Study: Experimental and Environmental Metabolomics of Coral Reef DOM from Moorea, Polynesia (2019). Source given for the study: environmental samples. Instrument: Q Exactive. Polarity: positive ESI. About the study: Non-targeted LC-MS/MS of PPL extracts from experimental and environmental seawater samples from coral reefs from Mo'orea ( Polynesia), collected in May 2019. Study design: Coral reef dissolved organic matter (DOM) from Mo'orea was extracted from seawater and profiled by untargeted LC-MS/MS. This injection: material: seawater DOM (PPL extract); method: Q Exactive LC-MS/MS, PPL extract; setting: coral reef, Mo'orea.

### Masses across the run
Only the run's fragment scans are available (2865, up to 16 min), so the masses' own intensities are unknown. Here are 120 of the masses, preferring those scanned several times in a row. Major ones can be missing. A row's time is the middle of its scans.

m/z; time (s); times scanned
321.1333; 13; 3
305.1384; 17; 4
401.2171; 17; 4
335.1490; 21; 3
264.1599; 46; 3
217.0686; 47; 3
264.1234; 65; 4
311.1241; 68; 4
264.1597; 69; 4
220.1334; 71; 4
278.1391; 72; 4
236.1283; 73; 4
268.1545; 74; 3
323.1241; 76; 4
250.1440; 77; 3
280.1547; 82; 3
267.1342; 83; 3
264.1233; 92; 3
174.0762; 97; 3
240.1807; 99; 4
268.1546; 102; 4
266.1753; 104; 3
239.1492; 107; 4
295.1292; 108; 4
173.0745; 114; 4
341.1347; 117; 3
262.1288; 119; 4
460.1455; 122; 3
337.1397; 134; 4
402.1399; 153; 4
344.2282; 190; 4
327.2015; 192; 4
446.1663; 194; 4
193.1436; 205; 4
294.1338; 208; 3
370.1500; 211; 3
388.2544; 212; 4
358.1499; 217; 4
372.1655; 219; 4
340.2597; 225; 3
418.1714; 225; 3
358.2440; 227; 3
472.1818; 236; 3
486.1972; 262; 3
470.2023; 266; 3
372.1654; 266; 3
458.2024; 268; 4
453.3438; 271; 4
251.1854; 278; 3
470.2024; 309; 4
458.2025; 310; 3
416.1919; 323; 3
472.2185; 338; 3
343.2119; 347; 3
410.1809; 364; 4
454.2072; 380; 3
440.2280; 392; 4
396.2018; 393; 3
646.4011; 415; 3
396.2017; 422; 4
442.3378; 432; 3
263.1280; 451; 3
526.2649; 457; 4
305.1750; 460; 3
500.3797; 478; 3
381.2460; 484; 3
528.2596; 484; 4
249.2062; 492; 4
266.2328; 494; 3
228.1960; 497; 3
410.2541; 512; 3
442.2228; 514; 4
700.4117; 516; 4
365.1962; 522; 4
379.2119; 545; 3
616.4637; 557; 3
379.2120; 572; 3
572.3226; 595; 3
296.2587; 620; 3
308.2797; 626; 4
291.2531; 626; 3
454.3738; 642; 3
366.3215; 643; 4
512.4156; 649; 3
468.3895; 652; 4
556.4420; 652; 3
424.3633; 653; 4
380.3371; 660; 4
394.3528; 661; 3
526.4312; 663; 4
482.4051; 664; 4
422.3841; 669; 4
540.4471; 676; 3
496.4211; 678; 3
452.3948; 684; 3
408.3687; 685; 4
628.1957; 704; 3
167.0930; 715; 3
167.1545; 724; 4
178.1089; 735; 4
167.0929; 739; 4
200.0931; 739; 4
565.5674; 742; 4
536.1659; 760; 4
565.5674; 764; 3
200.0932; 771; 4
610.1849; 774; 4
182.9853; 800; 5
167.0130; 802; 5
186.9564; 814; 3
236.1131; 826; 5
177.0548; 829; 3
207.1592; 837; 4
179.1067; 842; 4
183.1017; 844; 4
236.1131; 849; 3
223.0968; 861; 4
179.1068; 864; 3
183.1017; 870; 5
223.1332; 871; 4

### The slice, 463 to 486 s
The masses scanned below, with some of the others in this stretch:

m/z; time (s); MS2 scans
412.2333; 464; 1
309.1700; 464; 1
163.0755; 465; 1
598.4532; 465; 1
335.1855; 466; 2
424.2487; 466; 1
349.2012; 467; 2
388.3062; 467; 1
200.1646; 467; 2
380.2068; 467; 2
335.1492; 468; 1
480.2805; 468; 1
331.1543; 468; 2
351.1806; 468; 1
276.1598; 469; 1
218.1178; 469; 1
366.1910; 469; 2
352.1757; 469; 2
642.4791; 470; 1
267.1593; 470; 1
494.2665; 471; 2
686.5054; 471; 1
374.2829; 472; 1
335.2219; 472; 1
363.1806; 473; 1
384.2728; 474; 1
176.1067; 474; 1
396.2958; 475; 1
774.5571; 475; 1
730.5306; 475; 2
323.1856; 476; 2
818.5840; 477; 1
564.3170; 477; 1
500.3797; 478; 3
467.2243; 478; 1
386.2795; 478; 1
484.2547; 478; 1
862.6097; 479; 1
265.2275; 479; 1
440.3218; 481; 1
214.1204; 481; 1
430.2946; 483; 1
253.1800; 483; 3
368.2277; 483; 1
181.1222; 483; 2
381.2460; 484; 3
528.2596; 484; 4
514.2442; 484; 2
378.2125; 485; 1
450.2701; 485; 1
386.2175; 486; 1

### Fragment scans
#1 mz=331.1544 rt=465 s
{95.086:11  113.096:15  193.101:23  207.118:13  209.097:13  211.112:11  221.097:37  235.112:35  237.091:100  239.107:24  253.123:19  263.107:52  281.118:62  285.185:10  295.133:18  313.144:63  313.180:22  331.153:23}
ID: The ion is C19H23O5+.
Fragment ions:
- 95.086 C7H11+
- 113.096 C7H13O+
- 193.101 C15H13+
- 207.118 C16H15+
- 209.097 C15H13O+
- 211.112 C15H15O+
- 221.097 C16H13O+
- 235.112 C17H15O+
- 237.091 C16H13O2+
- 239.107 C16H15O2+
- 253.123 C17H17O2+
- 263.107 C18H15O2+
- 281.118 C18H17O3+
- 295.133 C19H19O3+
- 313.144 C19H21O4+
- 331.153 C19H23O5+ precursor

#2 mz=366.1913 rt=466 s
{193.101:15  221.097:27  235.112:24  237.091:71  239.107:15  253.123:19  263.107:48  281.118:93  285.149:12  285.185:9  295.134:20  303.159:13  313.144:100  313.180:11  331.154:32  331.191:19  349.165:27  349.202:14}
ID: C19H28NO6+; most likely C19H24O6 as [M+NH4]+. No structure assigned.
Fragment ions:
- 193.101 C15H13+
- 221.097 C16H13O+
- 235.112 C17H15O+
- 237.091 C16H13O2+
- 239.107 C16H15O2+
- 253.123 C17H17O2+
- 263.107 C18H15O2+
- 281.118 C18H17O3+
- 285.149 C18H21O3+
- 295.134 C19H19O3+
- 303.159 C18H23O4+
- 313.144 C19H21O4+
- 331.154 C19H23O5+
- 349.165 C19H25O6+

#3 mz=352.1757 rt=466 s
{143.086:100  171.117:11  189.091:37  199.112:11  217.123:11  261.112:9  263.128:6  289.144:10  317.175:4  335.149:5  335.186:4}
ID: C18H26NO6+; most likely C18H22O6 as [M+NH4]+. No structure assigned.
Fragment ions:
- 143.086 C11H11+
- 171.117 C13H15+
- 189.091 C12H13O2+
- 199.112 C14H15O+
- 217.123 C14H17O2+
- 261.112 C15H17O4+
- 263.128 C15H19O4+
- 289.144 C17H21O4+
- 335.149 C18H23O6+

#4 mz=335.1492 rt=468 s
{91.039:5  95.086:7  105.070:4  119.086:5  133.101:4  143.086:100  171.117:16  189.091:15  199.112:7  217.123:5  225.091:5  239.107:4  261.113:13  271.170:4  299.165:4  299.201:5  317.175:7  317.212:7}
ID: Comes out with scan 3, and the two masses fit one molecule, C18H22O6, as [M+NH4]+ there and [M+H]+ here. The ion is then C18H23O6+.
Fragment ions:
- 91.039 C3H7O3+
- 95.086 C7H11+
- 105.070 C8H9+
- 119.086 C9H11+
- 133.101 C10H13+
- 143.086 C11H11+
- 171.117 C13H15+
- 189.091 C12H13O2+
- 199.112 C14H15O+
- 217.123 C14H17O2+
- 225.091 C15H13O2+
- 239.107 C16H15O2+
- 261.113 C15H17O4+

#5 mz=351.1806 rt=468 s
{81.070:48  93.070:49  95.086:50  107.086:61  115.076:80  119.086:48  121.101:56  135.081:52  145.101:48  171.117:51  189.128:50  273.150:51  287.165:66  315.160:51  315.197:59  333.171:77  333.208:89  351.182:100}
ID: The ion is C19H27O6+.
Fragment ions:
- 81.070 C6H9+
- 93.070 C7H9+
- 95.086 C7H11+
- 107.086 C8H11+
- 115.076 C6H11O2+
- 119.086 C9H11+
- 121.101 C9H13+
- 135.081 C9H11O+
- 145.101 C11H13+
- 171.117 C13H15+
- 189.128 C13H17O+
- 273.150 C17H21O3+
- 315.160 C19H23O4+
- 333.171 C19H25O5+
- 351.182 C19H27O6+ precursor

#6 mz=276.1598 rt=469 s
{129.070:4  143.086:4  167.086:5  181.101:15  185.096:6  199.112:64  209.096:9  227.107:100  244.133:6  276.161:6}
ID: The ion is C16H22NO3+.
Fragment ions:
- 143.086 C11H11+
- 167.086 C13H11+
- 181.101 C14H13+
- 185.096 C13H13O+
- 199.112 C14H15O+
- 209.096 C15H13O+
- 227.107 C15H15O2+
- 244.133 C15H18NO2+
- 276.161 C16H22NO3+ precursor

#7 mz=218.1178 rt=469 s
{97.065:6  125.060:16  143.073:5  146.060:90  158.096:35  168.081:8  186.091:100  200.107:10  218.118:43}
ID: C13H16NO2+; most likely C13H15NO2 as [M+H]+. No structure assigned.
Fragment ions:
- 97.065 C6H9O+
- 125.060 C7H9O2+
- 146.060 C9H8NO+
- 158.096 C11H12N+
- 168.081 C12H10N+
- 186.091 C12H12NO+
- 200.107 C13H14NO+
- 218.118 C13H16NO2+ precursor

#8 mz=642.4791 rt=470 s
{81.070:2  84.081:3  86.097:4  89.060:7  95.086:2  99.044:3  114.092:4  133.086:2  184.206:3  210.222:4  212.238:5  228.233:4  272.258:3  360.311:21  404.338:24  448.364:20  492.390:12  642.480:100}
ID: Best ion formula, uncertain: C32H68NO11+.
Fragment ions:
- 81.070 C6H9+
- 84.081 C5H10N+
- 86.097 C5H12N+
- 89.060 C4H9O2+
- 95.086 C7H11+
- 99.044 C5H7O2+
- 114.092 C6H12NO+
- 133.086 C6H13O3+
- 184.206 C12H26N+
- 210.222 C14H28N+
- 212.238 C14H30N+
- 228.233 C14H30NO+
- 272.258 C16H34NO2+
- 360.311 C20H42NO4+
- 404.338 C22H46NO5+
- 448.364 C24H50NO6+
- 492.390 C26H54NO7+
- 642.480 C32H68NO11+ precursor

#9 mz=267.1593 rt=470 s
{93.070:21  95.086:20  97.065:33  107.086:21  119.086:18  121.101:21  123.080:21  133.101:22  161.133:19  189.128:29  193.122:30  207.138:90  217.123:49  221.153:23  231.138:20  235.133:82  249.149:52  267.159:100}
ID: The ion is C15H23O4+.
Fragment ions:
- 93.070 C7H9+
- 95.086 C7H11+
- 97.065 C6H9O+
- 107.086 C8H11+
- 119.086 C9H11+
- 121.101 C9H13+
- 123.080 C8H11O+
- 133.101 C10H13+
- 161.133 C12H17+
- 189.128 C13H17O+
- 193.122 C12H17O2+
- 207.138 C13H19O2+
- 217.123 C14H17O2+
- 221.153 C14H21O2+
- 231.138 C15H19O2+
- 235.133 C14H19O3+
- 249.149 C15H21O3+
- 267.159 C15H23O4+ precursor

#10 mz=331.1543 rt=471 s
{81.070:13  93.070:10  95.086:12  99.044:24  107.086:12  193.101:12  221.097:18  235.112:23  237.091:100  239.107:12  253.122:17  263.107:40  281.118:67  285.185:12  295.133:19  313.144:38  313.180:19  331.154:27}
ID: Appears at about the same time as scan 2, and the two masses fit one molecule, C19H24O6, as [M+NH4]+ there and [M+H-H2O]+ here. That would make the ion C19H23O5+.
Fragment ions:
- 81.070 C6H9+
- 93.070 C7H9+
- 95.086 C7H11+
- 99.044 C5H7O2+
- 107.086 C8H11+
- 193.101 C15H13+
- 221.097 C16H13O+
- 235.112 C17H15O+
- 237.091 C16H13O2+
- 239.107 C16H15O2+
- 253.122 C17H17O2+
- 263.107 C18H15O2+
- 281.118 C18H17O3+
- 295.133 C19H19O3+
- 313.144 C19H21O4+
- 331.154 C19H23O5+ precursor

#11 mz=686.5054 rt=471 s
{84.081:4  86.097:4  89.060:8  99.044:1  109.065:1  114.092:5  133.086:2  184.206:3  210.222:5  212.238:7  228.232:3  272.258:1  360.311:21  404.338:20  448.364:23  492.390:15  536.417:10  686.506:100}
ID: Best ion formula, uncertain: C34H72NO12+.
Chance of each structure for C34H71NO12 [M+H]+:
- CCCCCCCCCCN(CCOCCOCCOCCOCCOCCO)CCOCCOCCOCCOCCOCCO (in silico), p=0.13
- something else, p=0.87
Fragment ions:
- 84.081 C5H10N+
- 86.097 C5H12N+
- 89.060 C4H9O2+
- 99.044 C5H7O2+
- 109.065 C7H9O+
- 114.092 C6H12NO+
- 133.086 C6H13O3+
- 184.206 C12H26N+
- 210.222 C14H28N+
- 212.238 C14H30N+
- 228.232 C14H30NO+
- 272.258 C16H34NO2+
- 360.311 C20H42NO4+
- 404.338 C22H46NO5+
- 448.364 C24H50NO6+
- 492.390 C26H54NO7+
- 536.417 C28H58NO8+
- 686.506 C34H72NO12+ precursor

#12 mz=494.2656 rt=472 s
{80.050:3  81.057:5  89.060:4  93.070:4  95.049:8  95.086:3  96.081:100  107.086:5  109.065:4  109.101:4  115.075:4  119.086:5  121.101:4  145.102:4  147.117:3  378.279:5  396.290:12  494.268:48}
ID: Formula candidates: C28H36N3O5+, score 0.80. Top candidate: [M+H]+ of C28H35N3O5. Under C28H36N3O5+: fragments: 378.279 C26H36NO+, 121.101 C9H13+, 119.086 C9H11+, 109.101 C8H13+, 107.086 C8H11+, 96.081 C6H10N+, 95.049 C6H7O+. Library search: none.

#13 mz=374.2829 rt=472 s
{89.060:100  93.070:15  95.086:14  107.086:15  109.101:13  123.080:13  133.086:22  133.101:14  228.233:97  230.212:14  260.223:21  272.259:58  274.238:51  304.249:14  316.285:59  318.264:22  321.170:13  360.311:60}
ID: Small ions: 133.101 C10H13+, 133.086 C6H13O3+, 123.080 C8H11O+, 109.101 C8H13+, 107.086 C8H11+, 95.086 C7H11+, 93.070 C7H9+, 89.060 C4H9O2+. No formula scored well. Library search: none.

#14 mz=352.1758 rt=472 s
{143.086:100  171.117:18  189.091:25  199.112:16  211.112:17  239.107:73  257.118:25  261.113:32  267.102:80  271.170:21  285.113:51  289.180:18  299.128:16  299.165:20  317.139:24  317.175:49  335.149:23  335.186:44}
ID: C18H26NO6+; most likely C18H22O6 as [M+NH4]+. No structure assigned.
Fragment ions:
- 143.086 C11H11+
- 171.117 C13H15+
- 189.091 C12H13O2+
- 199.112 C14H15O+
- 211.112 C15H15O+
- 239.107 C16H15O2+
- 257.118 C16H17O3+
- 261.113 C15H17O4+
- 267.102 C17H15O3+
- 285.113 C17H17O4+
- 299.128 C18H19O4+
- 317.139 C18H21O5+
- 335.149 C18H23O6+

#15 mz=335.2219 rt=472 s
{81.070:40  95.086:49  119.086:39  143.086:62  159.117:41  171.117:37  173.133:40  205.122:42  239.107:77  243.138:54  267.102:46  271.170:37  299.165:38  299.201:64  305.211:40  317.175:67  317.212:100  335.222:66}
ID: The ion is C20H31O4+.
Fragment ions:
- 81.070 C6H9+
- 95.086 C7H11+
- 119.086 C9H11+
- 143.086 C11H11+
- 159.117 C12H15+
- 171.117 C13H15+
- 173.133 C13H17+
- 205.122 C13H17O2+
- 271.170 C18H23O2+
- 299.201 C20H27O2+
- 305.211 C19H29O3+
- 317.212 C20H29O3+
- 335.222 C20H31O4+ precursor

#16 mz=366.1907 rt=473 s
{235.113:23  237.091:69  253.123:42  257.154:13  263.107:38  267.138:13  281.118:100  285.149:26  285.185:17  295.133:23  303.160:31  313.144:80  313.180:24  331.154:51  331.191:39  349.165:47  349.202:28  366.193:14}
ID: C19H28NO6+; most likely C19H24O6 as [M+NH4]+. No structure assigned.
Fragment ions:
- 235.113 C17H15O+
- 237.091 C16H13O2+
- 253.123 C17H17O2+
- 257.154 C17H21O2+
- 263.107 C18H15O2+
- 267.138 C18H19O2+
- 281.118 C18H17O3+
- 285.149 C18H21O3+
- 295.133 C19H19O3+
- 303.160 C18H23O4+
- 313.144 C19H21O4+
- 331.154 C19H23O5+
- 349.165 C19H25O6+
- 366.193 C19H28NO6+ precursor

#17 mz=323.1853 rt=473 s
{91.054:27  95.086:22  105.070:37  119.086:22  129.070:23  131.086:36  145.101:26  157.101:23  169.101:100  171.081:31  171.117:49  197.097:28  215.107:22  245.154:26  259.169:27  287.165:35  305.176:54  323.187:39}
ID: C18H27O5+; most likely C18H26O5 as [M+H]+. No structure assigned.
Fragment ions:
- 91.054 C7H7+
- 95.086 C7H11+
- 105.070 C8H9+
- 119.086 C9H11+
- 129.070 C10H9+
- 131.086 C10H11+
- 145.101 C11H13+
- 157.101 C12H13+
- 169.101 C13H13+
- 171.081 C12H11O+
- 171.117 C13H15+
- 245.154 C16H21O2+
- 259.169 C17H23O2+
- 287.165 C18H23O3+
- 305.176 C18H25O4+
- 323.187 C18H27O5+ precursor

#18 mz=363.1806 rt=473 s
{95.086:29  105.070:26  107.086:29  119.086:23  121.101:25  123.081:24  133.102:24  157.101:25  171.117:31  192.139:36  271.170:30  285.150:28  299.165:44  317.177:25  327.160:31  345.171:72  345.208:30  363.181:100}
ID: C20H27O6+; most likely C20H26O6 as [M+H]+. No structure assigned.
Fragment ions:
- 95.086 C7H11+
- 105.070 C8H9+
- 107.086 C8H11+
- 119.086 C9H11+
- 121.101 C9H13+
- 123.081 C8H11O+
- 133.102 C10H13+
- 157.101 C12H13+
- 171.117 C13H15+
- 271.170 C18H23O2+
- 285.150 C18H21O3+
- 299.165 C19H23O3+
- 327.160 C20H23O4+
- 363.181 C20H27O6+ precursor

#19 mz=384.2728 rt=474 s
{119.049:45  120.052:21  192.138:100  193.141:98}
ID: Best ion formula, uncertain: C24H35N2O2+. The selected precursor is its M+1 isotope peak.

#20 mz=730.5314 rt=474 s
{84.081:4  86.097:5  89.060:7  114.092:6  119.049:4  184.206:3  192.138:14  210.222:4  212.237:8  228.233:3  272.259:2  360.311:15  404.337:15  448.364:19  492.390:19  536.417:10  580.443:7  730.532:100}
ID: Best ion formula, uncertain: C36H76NO13+.
Fragment ions:
- 84.081 C5H10N+
- 86.097 C5H12N+
- 89.060 C4H9O2+
- 114.092 C6H12NO+
- 119.049 C8H7O+
- 184.206 C12H26N+
- 192.138 C12H18NO+
- 210.222 C14H28N+
- 212.237 C14H30N+
- 228.233 C14H30NO+
- 272.259 C16H34NO2+
- 360.311 C20H42NO4+
- 404.337 C22H46NO5+
- 448.364 C24H50NO6+
- 492.390 C26H54NO7+
- 536.417 C28H58NO8+
- 580.443 C30H62NO9+
- 730.532 C36H76NO13+ precursor

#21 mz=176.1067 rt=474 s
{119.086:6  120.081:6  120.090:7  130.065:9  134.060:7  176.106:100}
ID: Best ion formula, uncertain: C11H14NO+.
Fragment ions:
- 119.086 C9H11+
- 120.081 C8H10N+
- 130.065 C9H8N+
- 134.060 C8H8NO+
- 176.106 C11H14NO+ precursor

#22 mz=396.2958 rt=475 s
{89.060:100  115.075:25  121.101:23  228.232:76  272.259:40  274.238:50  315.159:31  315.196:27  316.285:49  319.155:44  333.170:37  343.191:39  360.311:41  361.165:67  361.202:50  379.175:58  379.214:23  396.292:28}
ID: Small ions: 121.101 C9H13+, 115.075 C6H11O2+, 89.060 C4H9O2+. No formula scored well. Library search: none.

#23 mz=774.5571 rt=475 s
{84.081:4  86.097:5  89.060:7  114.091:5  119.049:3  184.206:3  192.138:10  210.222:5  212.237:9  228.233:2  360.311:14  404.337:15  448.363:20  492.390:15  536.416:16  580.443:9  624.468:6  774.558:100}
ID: Small ions: 114.091 C6H12NO+, 89.060 C4H9O2+, 86.097 C5H12N+, 84.081 C5H10N+. No formula scored well. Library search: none.

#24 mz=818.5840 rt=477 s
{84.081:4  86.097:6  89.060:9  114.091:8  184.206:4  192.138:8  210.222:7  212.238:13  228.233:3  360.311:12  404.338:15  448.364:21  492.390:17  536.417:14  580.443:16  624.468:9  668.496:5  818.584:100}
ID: Best ion formula, uncertain: C40H84NO15+. The call may need more than this one scan.
Fragment ions:
- 89.060 C4H9O2+
- 184.206 C12H26N+
- 192.138 C12H18NO+
- 210.222 C14H28N+
- 212.238 C14H30N+
- 228.233 C14H30NO+
- 360.311 C20H42NO4+
- 404.338 C22H46NO5+
- 448.364 C24H50NO6+
- 492.390 C26H54NO7+
- 536.417 C28H58NO8+
- 580.443 C30H62NO9+
- 624.468 C32H66NO10+
- 668.496 C34H70NO11+
- 818.584 C40H84NO15+ precursor

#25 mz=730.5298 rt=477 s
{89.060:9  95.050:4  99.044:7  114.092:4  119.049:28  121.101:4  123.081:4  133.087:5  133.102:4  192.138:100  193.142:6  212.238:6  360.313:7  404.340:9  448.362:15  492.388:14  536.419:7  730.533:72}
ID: Small ions: 99.044 C5H7O2+, 89.060 C4H9O2+. No formula scored well. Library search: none.

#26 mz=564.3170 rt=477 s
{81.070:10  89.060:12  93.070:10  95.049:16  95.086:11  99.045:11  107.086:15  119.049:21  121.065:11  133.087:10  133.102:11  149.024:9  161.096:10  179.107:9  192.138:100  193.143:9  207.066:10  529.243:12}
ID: Formula candidates: C30H46NO9+, score 0.80. Under C30H46NO9+: assigned product ions: 207.066 C11H11O4+, 192.138 C12H18NO+, 179.107 C11H15O2+, 161.096 C11H13O+, 149.024 C8H5O3+, 133.102 C10H13+, 133.087 C6H13O3+, 121.065 C8H9O+, 119.049 C8H7O+, 107.086 C8H11+, 99.045 C5H7O2+, 95.086 C7H11+, 95.049 C6H7O+, 93.070 C7H9+, 89.060 C4H9O2+, 81.070 C6H9+. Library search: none.

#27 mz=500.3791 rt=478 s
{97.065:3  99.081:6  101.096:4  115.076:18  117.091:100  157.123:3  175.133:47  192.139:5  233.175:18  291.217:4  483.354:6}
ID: Likely PPG (8), CC(O)COC(C)COC(C)COC(C)COC(C)COC(C)COC(C)COC(C)CO (C24H50O9, [M+NH4]+). Likely class: Organooxygen compounds.
Chance of each structure for C24H50O9 [M+NH4]+:
- PPG (8), CC(O)COC(C)COC(C)COC(C)COC(C)COC(C)COC(C)COC(C)CO, p=0.77
- OCCCOCCCOCCCOCCCOCCCOCCCOCCCOCCCO, p=0.05
- CC(O)COC(C)COC(C)COC(C)COCC(C)OCC(C)OCC(C)OCC(C)O, p=0.04
- something else, p=0.14
Fragment ions:
- 99.081 C6H11O+
- 101.096 C6H13O+
- 115.076 C6H11O2+
- 117.091 C6H13O2+
- 175.133 C9H19O3+
- 192.139 C12H18NO+
- 233.175 C12H25O4+
- 483.354 C24H51O9+

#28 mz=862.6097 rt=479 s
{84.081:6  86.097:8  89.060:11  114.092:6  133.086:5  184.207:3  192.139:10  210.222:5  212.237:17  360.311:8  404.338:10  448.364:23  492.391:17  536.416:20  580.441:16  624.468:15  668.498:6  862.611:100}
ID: Best ion formula, uncertain: C42H88NO16+. Another ion of the same compound would help confirm this.
Fragment ions:
- 84.081 C5H10N+
- 86.097 C5H12N+
- 89.060 C4H9O2+
- 114.092 C6H12NO+
- 133.086 C6H13O3+
- 184.207 C12H26N+
- 192.139 C12H18NO+
- 210.222 C14H28N+
- 212.237 C14H30N+
- 360.311 C20H42NO4+
- 404.338 C22H46NO5+
- 448.364 C24H50NO6+
- 492.391 C26H54NO7+
- 536.416 C28H58NO8+
- 580.441 C30H62NO9+
- 624.468 C32H66NO10+
- 862.611 C42H88NO16+ precursor

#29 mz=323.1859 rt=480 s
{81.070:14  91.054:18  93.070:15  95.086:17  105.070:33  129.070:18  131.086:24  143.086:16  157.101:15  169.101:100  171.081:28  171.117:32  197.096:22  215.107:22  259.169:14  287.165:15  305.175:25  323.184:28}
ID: C18H27O5+; most likely C18H26O5 as [M+H]+. No structure assigned.
Fragment ions:
- 81.070 C6H9+
- 91.054 C7H7+
- 93.070 C7H9+
- 95.086 C7H11+
- 105.070 C8H9+
- 129.070 C10H9+
- 131.086 C10H11+
- 143.086 C11H11+
- 157.101 C12H13+
- 169.101 C13H13+
- 171.081 C12H11O+
- 171.117 C13H15+
- 259.169 C17H23O2+
- 287.165 C18H23O3+
- 305.175 C18H25O4+
- 323.184 C18H27O5+ precursor

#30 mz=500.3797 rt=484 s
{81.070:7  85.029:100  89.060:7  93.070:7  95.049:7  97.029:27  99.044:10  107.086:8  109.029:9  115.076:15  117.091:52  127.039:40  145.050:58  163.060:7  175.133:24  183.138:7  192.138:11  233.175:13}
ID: Tentatively PPG (8), CC(O)COC(C)COC(C)COC(C)COC(C)COC(C)COC(C)COC(C)CO or a related isomer (C24H50O9, [M+NH4]+). Likely class: Organooxygen compounds.
Chance of each structure for C24H50O9 [M+NH4]+:
- PPG (8), CC(O)COC(C)COC(C)COC(C)COC(C)COC(C)COC(C)COC(C)CO, p=0.18
- OCCCOCCCOCCCOCCCOCCCOCCCOCCCOCCCO, p=0.04
- something else, p=0.78
Fragment ions:
- 81.070 C6H9+
- 85.029 C4H5O2+
- 89.060 C4H9O2+
- 93.070 C7H9+
- 95.049 C6H7O+
- 97.029 C5H5O2+
- 99.044 C5H7O2+
- 107.086 C8H11+
- 109.029 C6H5O2+
- 115.076 C6H11O2+
- 117.091 C6H13O2+
- 127.039 C6H7O3+
- 145.050 C6H9O4+
- 163.060 C6H11O5+
- 175.133 C9H19O3+
- 183.138 C11H19O2+
- 192.138 C12H18NO+
- 233.175 C12H25O4+

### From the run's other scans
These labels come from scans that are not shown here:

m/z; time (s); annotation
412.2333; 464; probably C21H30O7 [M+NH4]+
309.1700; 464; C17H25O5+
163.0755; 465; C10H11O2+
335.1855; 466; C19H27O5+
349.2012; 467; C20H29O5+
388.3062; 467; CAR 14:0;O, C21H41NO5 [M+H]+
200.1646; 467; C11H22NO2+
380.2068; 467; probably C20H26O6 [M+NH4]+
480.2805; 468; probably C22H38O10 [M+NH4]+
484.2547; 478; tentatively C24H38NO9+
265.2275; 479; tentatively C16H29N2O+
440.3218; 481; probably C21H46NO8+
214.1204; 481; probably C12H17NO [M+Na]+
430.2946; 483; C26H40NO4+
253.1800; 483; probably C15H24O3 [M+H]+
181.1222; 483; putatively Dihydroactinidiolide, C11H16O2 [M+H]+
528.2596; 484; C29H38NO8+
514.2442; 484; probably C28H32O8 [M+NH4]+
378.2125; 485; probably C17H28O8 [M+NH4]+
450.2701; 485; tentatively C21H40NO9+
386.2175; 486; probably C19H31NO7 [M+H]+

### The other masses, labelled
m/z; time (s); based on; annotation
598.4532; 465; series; likely an ethoxylated polymer, in a series with steps of C2H4O
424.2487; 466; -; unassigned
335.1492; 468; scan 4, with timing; probably [M+H]+ of the molecule that gives 352.1757 (C18H22O6)
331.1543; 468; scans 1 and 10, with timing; probably [M+H-H2O]+ of the molecule that gives 366.1910 (C19H24O6)
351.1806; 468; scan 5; C19H27O6+
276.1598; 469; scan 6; C16H22NO3+
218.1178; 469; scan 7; probably C13H15NO2 [M+H]+
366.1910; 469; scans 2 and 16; probably C19H24O6 [M+NH4]+
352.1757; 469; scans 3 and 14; probably C18H22O6 [M+NH4]+
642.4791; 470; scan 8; tentatively C32H68NO11+, in a PEG-type series, so probably a contaminant
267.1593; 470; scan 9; C15H23O4+
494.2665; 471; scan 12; unassigned
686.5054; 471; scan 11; tentatively C34H72NO12+, in a PEG-type series, so probably a contaminant
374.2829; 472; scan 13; unassigned
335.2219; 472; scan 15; C20H31O4+
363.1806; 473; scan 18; probably C20H26O6 [M+H]+
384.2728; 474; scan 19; perhaps an isotope peak of C24H35N2O2+
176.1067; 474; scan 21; tentatively C11H14NO+
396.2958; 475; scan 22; unassigned
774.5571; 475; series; likely an ethoxylated polymer, in a series with steps of C2H4O
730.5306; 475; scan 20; tentatively C36H76NO13+, in a PEG-type series, so probably a contaminant
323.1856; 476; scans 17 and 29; probably C18H26O5 [M+H]+
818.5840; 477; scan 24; tentatively C40H84NO15+, in a PEG-type series, so probably a contaminant
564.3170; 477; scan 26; unassigned
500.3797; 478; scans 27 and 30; likely PPG (8), C24H50O9 [M+NH4]+, usually a lab contaminant
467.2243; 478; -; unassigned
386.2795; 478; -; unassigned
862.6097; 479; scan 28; tentatively C42H88NO16+, in a PEG-type series, so probably a contaminant
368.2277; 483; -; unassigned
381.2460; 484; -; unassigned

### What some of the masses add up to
- At 469 s, 2 masses probably come from one molecule, C19H24O6: 366.1910 [M+NH4]+ and 331.1543 [M+H-H2O]+.
- At 469 s, 2 masses probably come from one molecule, C18H22O6: 352.1757 [M+NH4]+ and 335.1492 [M+H]+.